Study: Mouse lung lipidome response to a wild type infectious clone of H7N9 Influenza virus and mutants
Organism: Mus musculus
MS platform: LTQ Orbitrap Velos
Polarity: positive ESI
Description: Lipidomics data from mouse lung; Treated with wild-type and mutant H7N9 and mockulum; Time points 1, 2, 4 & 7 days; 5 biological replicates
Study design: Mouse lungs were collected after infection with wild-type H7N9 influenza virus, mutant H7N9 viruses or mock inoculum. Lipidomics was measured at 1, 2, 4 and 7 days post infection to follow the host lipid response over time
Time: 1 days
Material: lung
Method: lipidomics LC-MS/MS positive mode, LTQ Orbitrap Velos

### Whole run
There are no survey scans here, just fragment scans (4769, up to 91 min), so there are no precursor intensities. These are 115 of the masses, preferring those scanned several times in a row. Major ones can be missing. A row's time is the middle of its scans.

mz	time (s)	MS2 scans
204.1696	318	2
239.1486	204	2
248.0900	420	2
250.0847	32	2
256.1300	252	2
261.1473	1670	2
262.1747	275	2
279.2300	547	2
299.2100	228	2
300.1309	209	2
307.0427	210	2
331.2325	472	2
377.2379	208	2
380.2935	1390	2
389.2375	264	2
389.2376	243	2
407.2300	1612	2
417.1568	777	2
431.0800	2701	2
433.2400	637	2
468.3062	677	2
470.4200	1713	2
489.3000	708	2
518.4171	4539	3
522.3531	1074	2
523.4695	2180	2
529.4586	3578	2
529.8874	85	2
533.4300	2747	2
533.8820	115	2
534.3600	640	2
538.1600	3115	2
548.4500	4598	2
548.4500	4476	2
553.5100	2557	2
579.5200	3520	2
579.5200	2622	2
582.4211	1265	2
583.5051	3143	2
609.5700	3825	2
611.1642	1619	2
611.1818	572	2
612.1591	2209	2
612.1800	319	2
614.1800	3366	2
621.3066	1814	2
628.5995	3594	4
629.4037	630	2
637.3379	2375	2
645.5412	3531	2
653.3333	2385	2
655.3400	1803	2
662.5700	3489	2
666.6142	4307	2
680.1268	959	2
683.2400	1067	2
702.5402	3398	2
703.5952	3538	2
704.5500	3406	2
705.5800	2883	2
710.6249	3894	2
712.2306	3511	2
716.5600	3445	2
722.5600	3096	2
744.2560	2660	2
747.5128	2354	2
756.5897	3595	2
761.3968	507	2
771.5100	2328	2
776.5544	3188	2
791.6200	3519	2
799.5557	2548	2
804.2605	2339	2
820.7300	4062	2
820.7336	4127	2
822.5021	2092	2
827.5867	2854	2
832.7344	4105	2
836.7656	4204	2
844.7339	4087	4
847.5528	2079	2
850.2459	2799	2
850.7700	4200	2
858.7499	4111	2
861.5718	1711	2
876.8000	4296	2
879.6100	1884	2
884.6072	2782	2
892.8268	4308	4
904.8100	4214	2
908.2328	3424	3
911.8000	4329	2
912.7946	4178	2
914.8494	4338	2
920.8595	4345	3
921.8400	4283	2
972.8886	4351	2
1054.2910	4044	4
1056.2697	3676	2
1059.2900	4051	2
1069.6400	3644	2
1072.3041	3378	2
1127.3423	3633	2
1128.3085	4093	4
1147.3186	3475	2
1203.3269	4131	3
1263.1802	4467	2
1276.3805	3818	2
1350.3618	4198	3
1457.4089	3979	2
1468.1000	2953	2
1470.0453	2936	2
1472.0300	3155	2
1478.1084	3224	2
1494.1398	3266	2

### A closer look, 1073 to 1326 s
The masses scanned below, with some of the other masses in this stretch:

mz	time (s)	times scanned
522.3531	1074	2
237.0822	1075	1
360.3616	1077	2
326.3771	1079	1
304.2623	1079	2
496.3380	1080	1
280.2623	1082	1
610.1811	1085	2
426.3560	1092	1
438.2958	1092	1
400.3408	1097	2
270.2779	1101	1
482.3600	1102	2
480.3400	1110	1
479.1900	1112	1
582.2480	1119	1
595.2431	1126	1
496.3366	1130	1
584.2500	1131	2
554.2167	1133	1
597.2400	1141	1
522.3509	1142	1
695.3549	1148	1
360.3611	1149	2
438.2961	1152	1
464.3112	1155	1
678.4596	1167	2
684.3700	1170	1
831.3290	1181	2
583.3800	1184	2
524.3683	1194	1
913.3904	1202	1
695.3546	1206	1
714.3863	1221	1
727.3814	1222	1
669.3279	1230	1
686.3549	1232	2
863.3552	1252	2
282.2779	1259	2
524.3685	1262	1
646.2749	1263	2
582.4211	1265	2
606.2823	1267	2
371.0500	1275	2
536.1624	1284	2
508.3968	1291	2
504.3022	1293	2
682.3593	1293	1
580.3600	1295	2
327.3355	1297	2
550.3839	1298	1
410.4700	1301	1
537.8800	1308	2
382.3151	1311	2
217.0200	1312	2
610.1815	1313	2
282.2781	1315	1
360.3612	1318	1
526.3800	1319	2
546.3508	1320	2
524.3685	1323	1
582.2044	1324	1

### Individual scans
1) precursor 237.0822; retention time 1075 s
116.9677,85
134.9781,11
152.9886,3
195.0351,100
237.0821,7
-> Reads as inorganic or metal-containing ion.

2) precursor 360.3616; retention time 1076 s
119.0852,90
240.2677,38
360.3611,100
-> Tentatively (4-ethylphenyl)methyl-dimethyl-tetradecylazanium, CCCCCCCCCCCCCC[N+](C)(C)Cc1ccc(CC)cc1 or a related isomer (C25H46N, [M]+). Class: Benzene and substituted derivatives.
Peaks: 119.0852: C9H11+ | 240.2677: C16H34N+ | 360.3611: C25H46N+ precursor
Structure candidates for C25H46N [M]+, most likely first: (4-ethylphenyl)methyl-dimethyl-tetradecylazanium, CCCCCCCCCCCCCC[N+](C)(C)Cc1ccc(CC)cc1: 37% | something else: 63%

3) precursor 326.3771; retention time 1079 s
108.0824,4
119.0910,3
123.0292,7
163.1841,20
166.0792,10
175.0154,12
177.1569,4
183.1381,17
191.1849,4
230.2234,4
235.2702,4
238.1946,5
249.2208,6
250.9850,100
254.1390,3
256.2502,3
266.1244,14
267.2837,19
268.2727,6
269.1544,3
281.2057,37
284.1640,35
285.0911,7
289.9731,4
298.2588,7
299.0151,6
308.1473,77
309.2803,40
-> Best ion formula, uncertain: C22H48N+. Some main peaks are unassigned, so the spectrum may be mixed.

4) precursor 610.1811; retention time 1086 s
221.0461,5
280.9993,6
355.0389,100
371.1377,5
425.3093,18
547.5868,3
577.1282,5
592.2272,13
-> Reads as siloxane background ion. A better scan would help confirm this.

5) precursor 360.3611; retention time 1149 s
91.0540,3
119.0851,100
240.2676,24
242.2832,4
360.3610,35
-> Likely formula C25H46N ([M]+, ion C25H46N+). Class: Benzene and substituted derivatives.
Peaks: 119.0851: C9H11+ | 240.2676: C16H34N+ | 360.3610: C25H46N+ precursor
Structure candidates for C25H46N [M]+, most likely first: (4-ethylphenyl)methyl-dimethyl-tetradecylazanium, CCCCCCCCCCCCCC[N+](C)(C)Cc1ccc(CC)cc1: 51% | something else: 49%

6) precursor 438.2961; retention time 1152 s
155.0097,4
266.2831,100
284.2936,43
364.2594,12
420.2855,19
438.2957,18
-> Lipid LPE O-16:1 (C21H44NO6P, [M+H]+), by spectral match. Belongs to ether lysophosphatidylethanolamine.
Peaks: 155.0097: C3H8O5P+ | 266.2831: C18H36N+ | 284.2936: C18H38NO+ | 364.2594: C18H39NO4P+ (C3H6O2 lost) | 420.2855: C21H43NO5P+ (H2O lost) | 438.2957: C21H45NO6P+ precursor

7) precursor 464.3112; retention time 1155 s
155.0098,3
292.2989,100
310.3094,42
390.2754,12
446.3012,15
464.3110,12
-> Lipid LPE O-18:2 (C23H46NO6P, [M+H]+); chains and positions are not fixed.
Peaks: 292.2989: C20H38N+ | 310.3094: C20H40NO+ | 390.2754: C20H41NO4P+ (C3H6O2 lost) | 446.3012: C23H45NO5P+ (H2O lost) | 464.3110: C23H47NO6P+ precursor

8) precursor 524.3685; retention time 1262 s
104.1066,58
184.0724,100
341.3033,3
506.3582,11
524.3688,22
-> Lipid: LPC 18:0 (C26H54NO7P, [M+H]+). Branching and the place of the chain on the backbone are not determined.
Peaks: 104.1066: C5H14NO+ | 184.0724: C5H15NO4P+ | 506.3582: C26H53NO6P+ (H2O lost) | 524.3688: C26H55NO7P+ precursor

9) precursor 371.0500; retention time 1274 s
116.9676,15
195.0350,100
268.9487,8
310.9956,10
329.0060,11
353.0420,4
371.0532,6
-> Reads as metal adduct ion. A better scan would help confirm this.

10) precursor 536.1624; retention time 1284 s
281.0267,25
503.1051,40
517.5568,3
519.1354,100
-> Reads as siloxane background ion. A better scan would help confirm this.

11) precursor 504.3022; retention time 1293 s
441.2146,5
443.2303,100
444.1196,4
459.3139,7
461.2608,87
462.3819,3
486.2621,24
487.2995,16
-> Composition C23H48NNaO7P+; not identified further. A better scan would help confirm this. Some main peaks are unassigned, so the spectrum may be mixed.

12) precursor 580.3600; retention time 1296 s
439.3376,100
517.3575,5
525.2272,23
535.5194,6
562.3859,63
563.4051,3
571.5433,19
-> Composition C28H55NO9P+; not identified further. A better scan would help confirm this. Some main peaks are unassigned, so the spectrum may be mixed.

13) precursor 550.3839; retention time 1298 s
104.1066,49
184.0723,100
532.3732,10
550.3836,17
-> lysophosphatidylcholine; LPC 20:1; C28H56NO7P; [M+H]+. The chain is known only by its carbons and double bonds.
Peaks: 104.1066: C5H14NO+ | 184.0723: C5H15NO4P+ | 532.3732: C28H55NO6P+ (H2O lost) | 550.3836: C28H57NO7P+ precursor

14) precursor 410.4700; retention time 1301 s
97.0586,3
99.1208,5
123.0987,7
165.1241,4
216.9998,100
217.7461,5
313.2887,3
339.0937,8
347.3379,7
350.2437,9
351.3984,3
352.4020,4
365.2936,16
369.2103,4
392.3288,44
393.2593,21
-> Best ion formula, uncertain: C28H60N+.

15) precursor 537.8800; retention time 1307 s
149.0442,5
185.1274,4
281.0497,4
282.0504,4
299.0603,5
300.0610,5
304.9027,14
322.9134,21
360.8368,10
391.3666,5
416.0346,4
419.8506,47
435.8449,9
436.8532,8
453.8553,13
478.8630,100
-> Reads as inorganic or metal-containing ion.

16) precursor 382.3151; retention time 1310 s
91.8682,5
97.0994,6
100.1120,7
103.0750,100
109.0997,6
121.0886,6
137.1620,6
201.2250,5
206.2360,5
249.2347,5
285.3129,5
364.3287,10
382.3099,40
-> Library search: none. No confident formula. Fragments with one fitting formula: 103.0750 C5H11O2+, 100.1120 C6H14N+.

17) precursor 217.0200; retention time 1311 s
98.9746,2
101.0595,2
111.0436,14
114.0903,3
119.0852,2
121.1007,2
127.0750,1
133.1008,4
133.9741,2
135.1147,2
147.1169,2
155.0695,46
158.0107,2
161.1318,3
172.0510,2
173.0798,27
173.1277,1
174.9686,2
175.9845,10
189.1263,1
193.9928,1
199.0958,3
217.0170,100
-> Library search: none. No confident formula.

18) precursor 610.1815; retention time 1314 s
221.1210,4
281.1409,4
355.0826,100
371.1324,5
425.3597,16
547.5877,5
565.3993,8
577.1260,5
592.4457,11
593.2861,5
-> Reads as siloxane background ion. A better scan would help confirm this.

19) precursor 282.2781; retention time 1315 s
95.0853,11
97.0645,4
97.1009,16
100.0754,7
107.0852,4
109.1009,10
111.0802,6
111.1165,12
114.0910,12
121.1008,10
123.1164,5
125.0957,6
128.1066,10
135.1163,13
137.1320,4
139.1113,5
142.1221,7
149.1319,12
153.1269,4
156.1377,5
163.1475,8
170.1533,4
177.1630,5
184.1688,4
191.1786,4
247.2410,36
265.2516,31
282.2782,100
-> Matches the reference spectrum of FA 18:1 amide: C18H35NO, ion [M+H]+. Double-bond position and branching are not determined.
Peaks: 95.0853: C7H11+ | 97.0645: C6H9O+ | 97.1009: C7H13+ | 100.0754: C5H10NO+ | 107.0852: C8H11+ | 109.1009: C8H13+ | 111.0802: C7H11O+ | 111.1165: C8H15+ | 114.0910: C6H12NO+ | 121.1008: C9H13+ | 123.1164: C9H15+ | 125.0957: C8H13O+ | 128.1066: C7H14NO+ | 135.1163: C10H15+ | 137.1320: C10H17+ | 139.1113: C9H15O+ | 142.1221: C8H16NO+ | 149.1319: C11H17+ | 153.1269: C10H17O+ | 156.1377: C9H18NO+ | 170.1533: C10H20NO+ | 184.1688: C11H22NO+ (C7H14 lost) | 247.2410: C18H31+ (H2O + NH3 lost) | 265.2516: C18H33O+ (NH3 lost) | 282.2782: C18H36NO+ precursor

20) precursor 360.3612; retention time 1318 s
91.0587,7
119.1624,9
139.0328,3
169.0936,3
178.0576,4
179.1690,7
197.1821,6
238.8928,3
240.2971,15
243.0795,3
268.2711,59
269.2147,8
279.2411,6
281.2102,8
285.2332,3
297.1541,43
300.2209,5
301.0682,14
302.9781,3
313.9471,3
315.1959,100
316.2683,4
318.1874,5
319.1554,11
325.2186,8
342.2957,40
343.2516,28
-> Best ion formula, uncertain: C25H46N+. A better scan would help confirm this. Some main peaks are unassigned, so the spectrum may be mixed.

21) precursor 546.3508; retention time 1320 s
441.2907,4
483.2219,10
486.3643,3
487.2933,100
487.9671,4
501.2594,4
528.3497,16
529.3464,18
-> Composition C26H54NNaO7P+; not identified further. A better scan would help confirm this. Some main peaks are unassigned, so the spectrum may be mixed.

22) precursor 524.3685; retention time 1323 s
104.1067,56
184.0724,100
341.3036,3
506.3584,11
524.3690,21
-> LPC 18:0, C26H54NO7P, [M+H]+; lysophosphatidylcholine by its class-specific fragments.
Peaks: 104.1067: C5H14NO+ | 184.0724: C5H15NO4P+ | 506.3584: C26H53NO6P+ (H2O lost) | 524.3690: C26H55NO7P+ precursor

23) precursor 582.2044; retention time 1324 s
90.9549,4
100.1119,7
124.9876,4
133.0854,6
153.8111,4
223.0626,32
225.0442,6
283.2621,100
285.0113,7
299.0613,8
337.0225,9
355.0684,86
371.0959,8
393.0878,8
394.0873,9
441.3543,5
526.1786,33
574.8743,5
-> Reads as siloxane background ion.

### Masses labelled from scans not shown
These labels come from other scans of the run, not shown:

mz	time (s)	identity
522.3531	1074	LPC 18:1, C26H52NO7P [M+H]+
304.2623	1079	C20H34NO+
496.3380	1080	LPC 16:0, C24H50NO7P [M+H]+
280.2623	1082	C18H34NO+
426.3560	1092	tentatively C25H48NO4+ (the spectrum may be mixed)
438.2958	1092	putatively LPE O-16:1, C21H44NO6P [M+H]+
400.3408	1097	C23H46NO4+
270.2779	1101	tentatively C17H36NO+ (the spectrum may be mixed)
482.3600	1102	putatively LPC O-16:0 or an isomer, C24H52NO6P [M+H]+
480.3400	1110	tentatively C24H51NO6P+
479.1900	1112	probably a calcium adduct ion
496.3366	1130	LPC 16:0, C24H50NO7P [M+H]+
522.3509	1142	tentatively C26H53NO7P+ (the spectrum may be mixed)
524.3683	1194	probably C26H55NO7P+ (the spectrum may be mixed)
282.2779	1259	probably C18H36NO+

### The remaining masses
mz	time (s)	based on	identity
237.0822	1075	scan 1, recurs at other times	probably an inorganic or metal-containing ion (perhaps background, or a peak's tail)
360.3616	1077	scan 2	tentatively (4-ethylphenyl)methyl-dimethyl-tetradecylazanium or an isomer, C25H46N [M]+, usually a lab contaminant
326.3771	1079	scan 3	tentatively C22H48N+ (the spectrum may be mixed)
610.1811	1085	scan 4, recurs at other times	probably a siloxane background ion (perhaps background, or a peak's tail)
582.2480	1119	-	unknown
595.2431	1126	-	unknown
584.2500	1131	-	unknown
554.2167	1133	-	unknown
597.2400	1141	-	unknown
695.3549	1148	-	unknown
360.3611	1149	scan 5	probably C25H46N [M]+
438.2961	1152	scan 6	putatively LPE O-16:1, C21H44NO6P [M+H]+
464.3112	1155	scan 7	LPE O-18:2, C23H46NO6P [M+H]+
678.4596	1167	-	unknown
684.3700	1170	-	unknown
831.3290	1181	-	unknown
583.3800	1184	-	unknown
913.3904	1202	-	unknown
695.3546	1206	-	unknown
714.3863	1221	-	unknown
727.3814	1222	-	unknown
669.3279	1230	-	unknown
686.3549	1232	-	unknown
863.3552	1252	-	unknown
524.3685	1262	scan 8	LPC 18:0, C26H54NO7P [M+H]+
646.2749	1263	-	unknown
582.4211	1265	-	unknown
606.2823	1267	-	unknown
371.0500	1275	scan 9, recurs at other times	probably a metal adduct ion (perhaps background, or a peak's tail)
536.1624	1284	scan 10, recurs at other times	probably a siloxane background ion (perhaps background, or a peak's tail)
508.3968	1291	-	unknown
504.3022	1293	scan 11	probably C23H48NNaO7P+ (the spectrum may be mixed)
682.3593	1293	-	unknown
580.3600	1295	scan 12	probably C28H55NO9P+ (the spectrum may be mixed)
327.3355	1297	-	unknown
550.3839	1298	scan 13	LPC 20:1, C28H56NO7P [M+H]+
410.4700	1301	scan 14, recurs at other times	tentatively C28H60N+ (perhaps background, or a peak's tail)
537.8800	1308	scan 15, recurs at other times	probably an inorganic or metal-containing ion (perhaps background, or a peak's tail)
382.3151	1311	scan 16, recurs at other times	unknown (perhaps background, or a peak's tail)
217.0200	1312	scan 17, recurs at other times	unknown (perhaps background, or a peak's tail)
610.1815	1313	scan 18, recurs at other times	probably a siloxane background ion (perhaps background, or a peak's tail)
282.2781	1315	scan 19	putatively FA 18:1 amide, C18H35NO [M+H]+, usually a lab contaminant
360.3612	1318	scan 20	tentatively C25H46N+ (the spectrum may be mixed)
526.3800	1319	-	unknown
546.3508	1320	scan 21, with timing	probably [M+Na]+ of the molecule that gives 524.3685 (LPC 18:0)
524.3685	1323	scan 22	LPC 18:0, C26H54NO7P [M+H]+
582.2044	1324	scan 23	probably a siloxane background ion

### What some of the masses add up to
- At 1323 s, 2 masses probably come from one molecule, LPC 18:0 (C26H54NO7P): 524.3685 [M+H]+ and 546.3508 [M+Na]+.